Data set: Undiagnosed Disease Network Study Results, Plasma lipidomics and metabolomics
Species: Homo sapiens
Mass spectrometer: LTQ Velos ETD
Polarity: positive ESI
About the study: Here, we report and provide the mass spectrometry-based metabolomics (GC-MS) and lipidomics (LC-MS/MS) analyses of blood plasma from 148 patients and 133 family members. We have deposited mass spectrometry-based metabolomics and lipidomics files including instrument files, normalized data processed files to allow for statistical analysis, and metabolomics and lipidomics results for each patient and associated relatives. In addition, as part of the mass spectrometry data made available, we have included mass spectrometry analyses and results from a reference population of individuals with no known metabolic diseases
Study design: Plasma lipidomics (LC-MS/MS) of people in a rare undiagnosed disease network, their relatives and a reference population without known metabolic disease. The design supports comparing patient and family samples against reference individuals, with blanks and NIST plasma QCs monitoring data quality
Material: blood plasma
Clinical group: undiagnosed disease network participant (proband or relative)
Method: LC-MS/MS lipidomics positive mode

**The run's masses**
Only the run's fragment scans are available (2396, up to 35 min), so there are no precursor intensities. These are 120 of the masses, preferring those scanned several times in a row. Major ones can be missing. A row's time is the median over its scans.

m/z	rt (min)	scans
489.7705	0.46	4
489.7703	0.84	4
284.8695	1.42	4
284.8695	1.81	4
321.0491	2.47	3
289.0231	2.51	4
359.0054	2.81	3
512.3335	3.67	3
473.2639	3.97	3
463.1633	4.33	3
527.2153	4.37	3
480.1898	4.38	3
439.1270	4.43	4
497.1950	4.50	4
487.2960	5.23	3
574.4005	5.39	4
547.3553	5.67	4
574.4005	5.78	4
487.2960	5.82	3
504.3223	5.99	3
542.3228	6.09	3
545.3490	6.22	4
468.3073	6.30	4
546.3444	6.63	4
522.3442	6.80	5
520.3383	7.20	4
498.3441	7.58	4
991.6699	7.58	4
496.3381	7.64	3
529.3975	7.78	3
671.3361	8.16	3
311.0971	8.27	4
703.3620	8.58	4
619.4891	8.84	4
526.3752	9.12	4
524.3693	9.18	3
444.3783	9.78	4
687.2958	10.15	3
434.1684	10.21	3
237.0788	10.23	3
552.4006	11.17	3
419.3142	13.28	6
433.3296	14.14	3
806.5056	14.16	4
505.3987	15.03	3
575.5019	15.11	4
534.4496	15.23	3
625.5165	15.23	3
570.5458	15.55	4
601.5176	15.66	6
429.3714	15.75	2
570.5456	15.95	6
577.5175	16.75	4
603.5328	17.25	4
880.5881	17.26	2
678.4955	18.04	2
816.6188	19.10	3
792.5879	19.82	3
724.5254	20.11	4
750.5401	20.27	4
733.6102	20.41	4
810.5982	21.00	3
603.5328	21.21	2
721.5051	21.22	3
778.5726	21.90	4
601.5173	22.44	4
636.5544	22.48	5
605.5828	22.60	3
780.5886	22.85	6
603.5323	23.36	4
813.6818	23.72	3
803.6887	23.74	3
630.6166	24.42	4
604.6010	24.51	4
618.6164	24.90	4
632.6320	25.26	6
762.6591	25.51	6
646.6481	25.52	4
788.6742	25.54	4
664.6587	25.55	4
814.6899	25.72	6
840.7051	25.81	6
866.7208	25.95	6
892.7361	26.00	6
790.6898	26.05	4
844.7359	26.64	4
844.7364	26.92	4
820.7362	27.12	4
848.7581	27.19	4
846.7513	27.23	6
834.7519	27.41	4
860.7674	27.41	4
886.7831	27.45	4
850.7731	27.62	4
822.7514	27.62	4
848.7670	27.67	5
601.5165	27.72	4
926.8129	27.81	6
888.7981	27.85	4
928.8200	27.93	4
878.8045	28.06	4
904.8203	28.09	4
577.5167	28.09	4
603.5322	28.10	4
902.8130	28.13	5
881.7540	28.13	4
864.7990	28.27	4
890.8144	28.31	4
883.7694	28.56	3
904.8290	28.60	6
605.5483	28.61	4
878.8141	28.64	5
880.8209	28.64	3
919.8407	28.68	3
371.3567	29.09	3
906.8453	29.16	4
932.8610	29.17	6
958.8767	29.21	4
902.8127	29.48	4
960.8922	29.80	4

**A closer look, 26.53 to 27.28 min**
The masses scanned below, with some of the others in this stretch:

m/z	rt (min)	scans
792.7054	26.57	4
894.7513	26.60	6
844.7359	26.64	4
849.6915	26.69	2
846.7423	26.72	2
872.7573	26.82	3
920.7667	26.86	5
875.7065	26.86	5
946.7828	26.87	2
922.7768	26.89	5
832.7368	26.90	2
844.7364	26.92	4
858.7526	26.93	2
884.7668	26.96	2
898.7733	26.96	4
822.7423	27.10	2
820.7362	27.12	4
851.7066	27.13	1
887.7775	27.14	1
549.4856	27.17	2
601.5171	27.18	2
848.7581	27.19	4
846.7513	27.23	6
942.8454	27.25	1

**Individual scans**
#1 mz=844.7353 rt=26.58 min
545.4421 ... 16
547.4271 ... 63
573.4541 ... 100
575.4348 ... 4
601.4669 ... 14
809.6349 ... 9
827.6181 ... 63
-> Best ion formula, uncertain: C53H98NO6+. A better scan would help confirm this.

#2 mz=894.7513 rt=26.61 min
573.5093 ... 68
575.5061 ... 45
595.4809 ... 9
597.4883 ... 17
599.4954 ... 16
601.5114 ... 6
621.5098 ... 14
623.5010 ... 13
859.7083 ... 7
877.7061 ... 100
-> Ion formula C57H100NO6+; adduct and structure open. Class: Glycerolipids.
Peak formulas, by exact mass:
  573.5093 = C34H69O6+
  575.5061 = C40H65NO+•
  597.4883 = C39H65O4+
  621.5098 = C38H69O6+
  623.5010 = C41H67O4+

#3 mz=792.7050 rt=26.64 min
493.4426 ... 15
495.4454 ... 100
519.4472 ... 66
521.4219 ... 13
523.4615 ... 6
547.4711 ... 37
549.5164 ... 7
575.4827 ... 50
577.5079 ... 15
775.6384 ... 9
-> Ion formula C49H94NO6+; adduct and structure open.

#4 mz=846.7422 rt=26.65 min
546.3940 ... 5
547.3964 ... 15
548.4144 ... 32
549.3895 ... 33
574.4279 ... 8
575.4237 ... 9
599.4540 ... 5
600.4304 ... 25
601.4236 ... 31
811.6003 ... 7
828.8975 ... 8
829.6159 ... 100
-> Best ion formula, uncertain: C53H98NO6+. What was isolated is the M+2 isotope of that ion.

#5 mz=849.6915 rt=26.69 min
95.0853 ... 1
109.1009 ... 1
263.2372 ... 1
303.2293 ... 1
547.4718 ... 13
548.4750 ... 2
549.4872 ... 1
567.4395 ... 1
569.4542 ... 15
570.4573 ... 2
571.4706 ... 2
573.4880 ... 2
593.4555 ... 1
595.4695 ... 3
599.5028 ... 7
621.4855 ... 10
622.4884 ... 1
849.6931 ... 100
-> Best ion formula, uncertain: C53H94NaO6+.
Peak formulas, by exact mass:
  95.0853 = C7H11+
  109.1009 = C8H13+
  263.2372 = C18H31O+
  303.2293 = C18H32NaO2+
  547.4718 = C35H63O4+
  549.4872 = C35H65O4+
  573.4880 = C37H65O4+
  593.4555 = C37H62NaO4+
  599.5028 = C39H67O4+
  621.4855 = C39H66NaO4+
  849.6931 = precursor

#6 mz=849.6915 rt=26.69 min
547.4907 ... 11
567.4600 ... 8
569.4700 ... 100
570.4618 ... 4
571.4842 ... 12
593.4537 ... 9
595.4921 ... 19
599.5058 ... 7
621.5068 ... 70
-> Ion formula C53H94NaO6+; adduct and structure open. Class: Glycerolipids. A better scan would help confirm this.
Peak formulas, by exact mass:
  547.4907 = C32H67O6+
  571.4842 = C39H64NaO+
  593.4537 = C37H62NaO4+

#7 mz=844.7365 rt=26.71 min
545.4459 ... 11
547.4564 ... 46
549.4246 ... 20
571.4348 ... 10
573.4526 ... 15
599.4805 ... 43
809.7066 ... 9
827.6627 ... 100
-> Best ion formula, uncertain: C53H98NO6+. A better scan would help confirm this. Much of the strong signal is not assigned to this ion.

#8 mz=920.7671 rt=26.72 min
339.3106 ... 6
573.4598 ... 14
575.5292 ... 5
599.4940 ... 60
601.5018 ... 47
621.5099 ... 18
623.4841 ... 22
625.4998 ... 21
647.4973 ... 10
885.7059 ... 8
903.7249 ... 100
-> Best ion formula, uncertain: C59H102NO6+.

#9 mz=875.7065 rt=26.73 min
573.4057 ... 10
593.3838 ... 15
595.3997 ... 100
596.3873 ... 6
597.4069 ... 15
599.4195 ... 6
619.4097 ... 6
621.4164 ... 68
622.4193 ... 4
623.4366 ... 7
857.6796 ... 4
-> Ion formula C55H96NaO6+; adduct and structure open. A better scan would help confirm this.

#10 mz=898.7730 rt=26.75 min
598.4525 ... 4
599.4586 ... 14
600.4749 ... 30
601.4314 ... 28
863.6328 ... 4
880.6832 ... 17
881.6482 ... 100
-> Best ion formula, uncertain: C57H102NO6+. What was isolated is the M+2 isotope of that ion.

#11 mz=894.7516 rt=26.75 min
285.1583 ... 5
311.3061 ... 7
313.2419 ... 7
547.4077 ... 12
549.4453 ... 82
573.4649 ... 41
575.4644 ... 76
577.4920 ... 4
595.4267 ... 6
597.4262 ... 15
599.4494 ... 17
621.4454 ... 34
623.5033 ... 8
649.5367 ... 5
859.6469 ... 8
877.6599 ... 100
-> Best ion formula, uncertain: C57H100NO6+. Much of the strong signal is not assigned to this ion.

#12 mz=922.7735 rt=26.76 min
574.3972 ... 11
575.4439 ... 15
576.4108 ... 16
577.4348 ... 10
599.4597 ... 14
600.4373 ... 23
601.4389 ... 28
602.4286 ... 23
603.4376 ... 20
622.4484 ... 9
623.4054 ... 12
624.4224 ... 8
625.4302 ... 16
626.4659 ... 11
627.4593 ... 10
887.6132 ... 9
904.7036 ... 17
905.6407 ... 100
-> Best ion formula, uncertain: C59H102NO6+. What was isolated is the M+2 isotope of that ion.

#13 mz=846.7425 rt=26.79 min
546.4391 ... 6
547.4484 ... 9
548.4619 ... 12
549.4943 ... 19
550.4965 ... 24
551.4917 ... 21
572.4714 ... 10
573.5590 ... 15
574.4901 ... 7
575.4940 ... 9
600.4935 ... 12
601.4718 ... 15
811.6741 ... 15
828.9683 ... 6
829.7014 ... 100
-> Ion formula C53H98NO6+; adduct and structure open. What was isolated is the M+2 isotope of that ion.

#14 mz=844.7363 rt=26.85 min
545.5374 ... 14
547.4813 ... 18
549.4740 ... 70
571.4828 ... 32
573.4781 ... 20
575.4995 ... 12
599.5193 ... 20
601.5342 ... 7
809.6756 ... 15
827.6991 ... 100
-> Ion formula C53H98NO6+; adduct and structure open.

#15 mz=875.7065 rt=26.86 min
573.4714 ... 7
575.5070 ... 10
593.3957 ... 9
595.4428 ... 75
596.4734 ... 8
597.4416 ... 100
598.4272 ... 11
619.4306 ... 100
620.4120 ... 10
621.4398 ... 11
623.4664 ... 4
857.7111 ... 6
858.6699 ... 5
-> Ion formula C55H96NaO6+; adduct and structure open. A better scan would help confirm this.

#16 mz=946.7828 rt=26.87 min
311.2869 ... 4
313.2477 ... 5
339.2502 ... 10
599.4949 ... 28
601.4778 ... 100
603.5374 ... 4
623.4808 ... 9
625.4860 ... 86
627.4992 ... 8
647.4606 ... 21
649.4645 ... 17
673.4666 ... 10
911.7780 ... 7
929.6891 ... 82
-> Best ion formula, uncertain: C61H104NO6+.

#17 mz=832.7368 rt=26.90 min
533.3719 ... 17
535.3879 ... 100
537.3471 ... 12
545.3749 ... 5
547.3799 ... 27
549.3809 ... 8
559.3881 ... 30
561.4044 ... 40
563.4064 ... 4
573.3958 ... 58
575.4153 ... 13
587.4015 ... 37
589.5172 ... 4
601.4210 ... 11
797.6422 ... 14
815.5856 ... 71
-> Best ion formula, uncertain: C52H98NO6+. Much of the strong signal is not assigned to this ion.

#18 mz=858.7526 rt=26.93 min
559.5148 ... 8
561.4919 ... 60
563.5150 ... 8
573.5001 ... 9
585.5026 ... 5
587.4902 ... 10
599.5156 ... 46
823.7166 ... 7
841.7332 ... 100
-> Best ion formula, uncertain: C54H100NO6+. A better scan would help confirm this.

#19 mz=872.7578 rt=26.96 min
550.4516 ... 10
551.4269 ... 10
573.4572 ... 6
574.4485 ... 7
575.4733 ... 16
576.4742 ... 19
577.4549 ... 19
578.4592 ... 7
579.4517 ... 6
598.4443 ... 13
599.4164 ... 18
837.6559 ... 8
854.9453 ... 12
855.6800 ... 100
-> Best ion formula, uncertain: C55H100NO6+. What was isolated is the M+2 isotope of that ion.

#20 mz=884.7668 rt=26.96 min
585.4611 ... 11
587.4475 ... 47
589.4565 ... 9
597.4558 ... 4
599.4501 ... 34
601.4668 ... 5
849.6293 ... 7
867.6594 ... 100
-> Best ion formula, uncertain: C56H102NO6+. Much of the strong signal is not assigned to this ion.

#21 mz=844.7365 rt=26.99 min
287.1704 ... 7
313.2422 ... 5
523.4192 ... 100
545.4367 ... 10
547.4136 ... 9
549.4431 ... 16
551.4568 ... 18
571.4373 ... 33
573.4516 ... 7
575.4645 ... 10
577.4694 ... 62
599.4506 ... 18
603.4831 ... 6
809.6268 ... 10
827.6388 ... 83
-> Best ion formula, uncertain: C53H98NO6+.

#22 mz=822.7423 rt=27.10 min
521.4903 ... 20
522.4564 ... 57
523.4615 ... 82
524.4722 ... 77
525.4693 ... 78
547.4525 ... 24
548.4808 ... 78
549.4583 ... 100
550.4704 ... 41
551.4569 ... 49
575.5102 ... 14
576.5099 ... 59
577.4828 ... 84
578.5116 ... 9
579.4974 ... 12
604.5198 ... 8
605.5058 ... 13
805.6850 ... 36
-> Best ion formula, uncertain: C51H98NO6+. What was isolated is the M+2 isotope of that ion.

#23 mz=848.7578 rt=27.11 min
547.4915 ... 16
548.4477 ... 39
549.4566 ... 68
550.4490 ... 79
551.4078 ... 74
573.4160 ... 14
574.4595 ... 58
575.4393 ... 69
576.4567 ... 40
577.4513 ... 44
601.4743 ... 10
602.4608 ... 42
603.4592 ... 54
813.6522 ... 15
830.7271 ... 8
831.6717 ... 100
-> Best ion formula, uncertain: C53H100NO6+. What was isolated is the M+2 isotope of that ion.

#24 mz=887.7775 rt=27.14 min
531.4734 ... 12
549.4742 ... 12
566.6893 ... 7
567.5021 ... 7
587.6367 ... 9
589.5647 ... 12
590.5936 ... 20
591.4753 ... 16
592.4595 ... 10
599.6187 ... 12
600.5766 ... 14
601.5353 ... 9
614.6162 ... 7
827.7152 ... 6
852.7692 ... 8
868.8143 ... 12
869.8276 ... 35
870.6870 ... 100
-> Best ion formula, uncertain: C55H103N2O6+. This ion alone may not settle the call.

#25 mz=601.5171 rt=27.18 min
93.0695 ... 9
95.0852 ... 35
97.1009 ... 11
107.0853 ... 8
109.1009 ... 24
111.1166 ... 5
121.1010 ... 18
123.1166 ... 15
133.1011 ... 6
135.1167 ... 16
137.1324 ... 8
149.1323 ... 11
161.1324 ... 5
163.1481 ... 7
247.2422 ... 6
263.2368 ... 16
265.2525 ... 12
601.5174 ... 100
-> Best ion formula, uncertain: C39H69O4+.
Peak formulas, by exact mass:
  93.0695 = C7H9+
  95.0852 = C7H11+
  97.1009 = C7H13+
  107.0853 = C8H11+
  109.1009 = C8H13+
  111.1166 = C8H15+
  121.1010 = C9H13+
  123.1166 = C9H15+
  133.1011 = C10H13+
  135.1167 = C10H15+
  137.1324 = C10H17+
  149.1323 = C11H17+
  161.1324 = C12H17+
  163.1481 = C12H19+
  247.2422 = C18H31+
  263.2368 = C18H31O+
  265.2525 = C18H33O+
  601.5174 = precursor

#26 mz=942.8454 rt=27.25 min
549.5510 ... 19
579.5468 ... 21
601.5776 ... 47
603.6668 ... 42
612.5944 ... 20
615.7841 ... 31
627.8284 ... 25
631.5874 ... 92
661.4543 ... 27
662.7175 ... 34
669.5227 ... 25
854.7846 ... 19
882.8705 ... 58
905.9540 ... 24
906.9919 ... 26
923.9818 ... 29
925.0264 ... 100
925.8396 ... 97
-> Ion formula C60H112NO6+; adduct and structure open.

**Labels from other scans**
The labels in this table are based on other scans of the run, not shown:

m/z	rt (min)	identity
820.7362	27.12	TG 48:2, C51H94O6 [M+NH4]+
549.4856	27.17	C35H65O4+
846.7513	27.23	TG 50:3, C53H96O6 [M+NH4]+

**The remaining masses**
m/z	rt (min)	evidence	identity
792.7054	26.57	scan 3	probably C49H94NO6+
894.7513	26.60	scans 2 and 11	C57H100NO6+
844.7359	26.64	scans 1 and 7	tentatively C53H98NO6+
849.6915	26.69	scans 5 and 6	tentatively C53H94NaO6+
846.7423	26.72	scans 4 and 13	perhaps an isotope peak of C53H98NO6+
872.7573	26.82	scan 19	perhaps an isotope peak of C55H100NO6+
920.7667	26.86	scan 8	tentatively C59H102NO6+
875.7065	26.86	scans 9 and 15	probably C55H96NaO6+
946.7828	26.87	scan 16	tentatively C61H104NO6+
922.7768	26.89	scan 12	perhaps an isotope peak of C59H102NO6+
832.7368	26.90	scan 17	tentatively C52H98NO6+ (the spectrum may be mixed)
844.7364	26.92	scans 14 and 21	probably C53H98NO6+
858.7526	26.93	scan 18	tentatively C54H100NO6+
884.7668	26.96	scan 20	tentatively C56H102NO6+ (the spectrum may be mixed)
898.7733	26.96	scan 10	perhaps an isotope peak of C57H102NO6+
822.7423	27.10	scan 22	perhaps an isotope peak of C51H98NO6+
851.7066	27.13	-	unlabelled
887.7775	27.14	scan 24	tentatively C55H103N2O6+
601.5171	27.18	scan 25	tentatively C39H69O4+
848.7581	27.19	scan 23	perhaps an isotope peak of C53H100NO6+
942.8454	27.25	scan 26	probably C60H112NO6+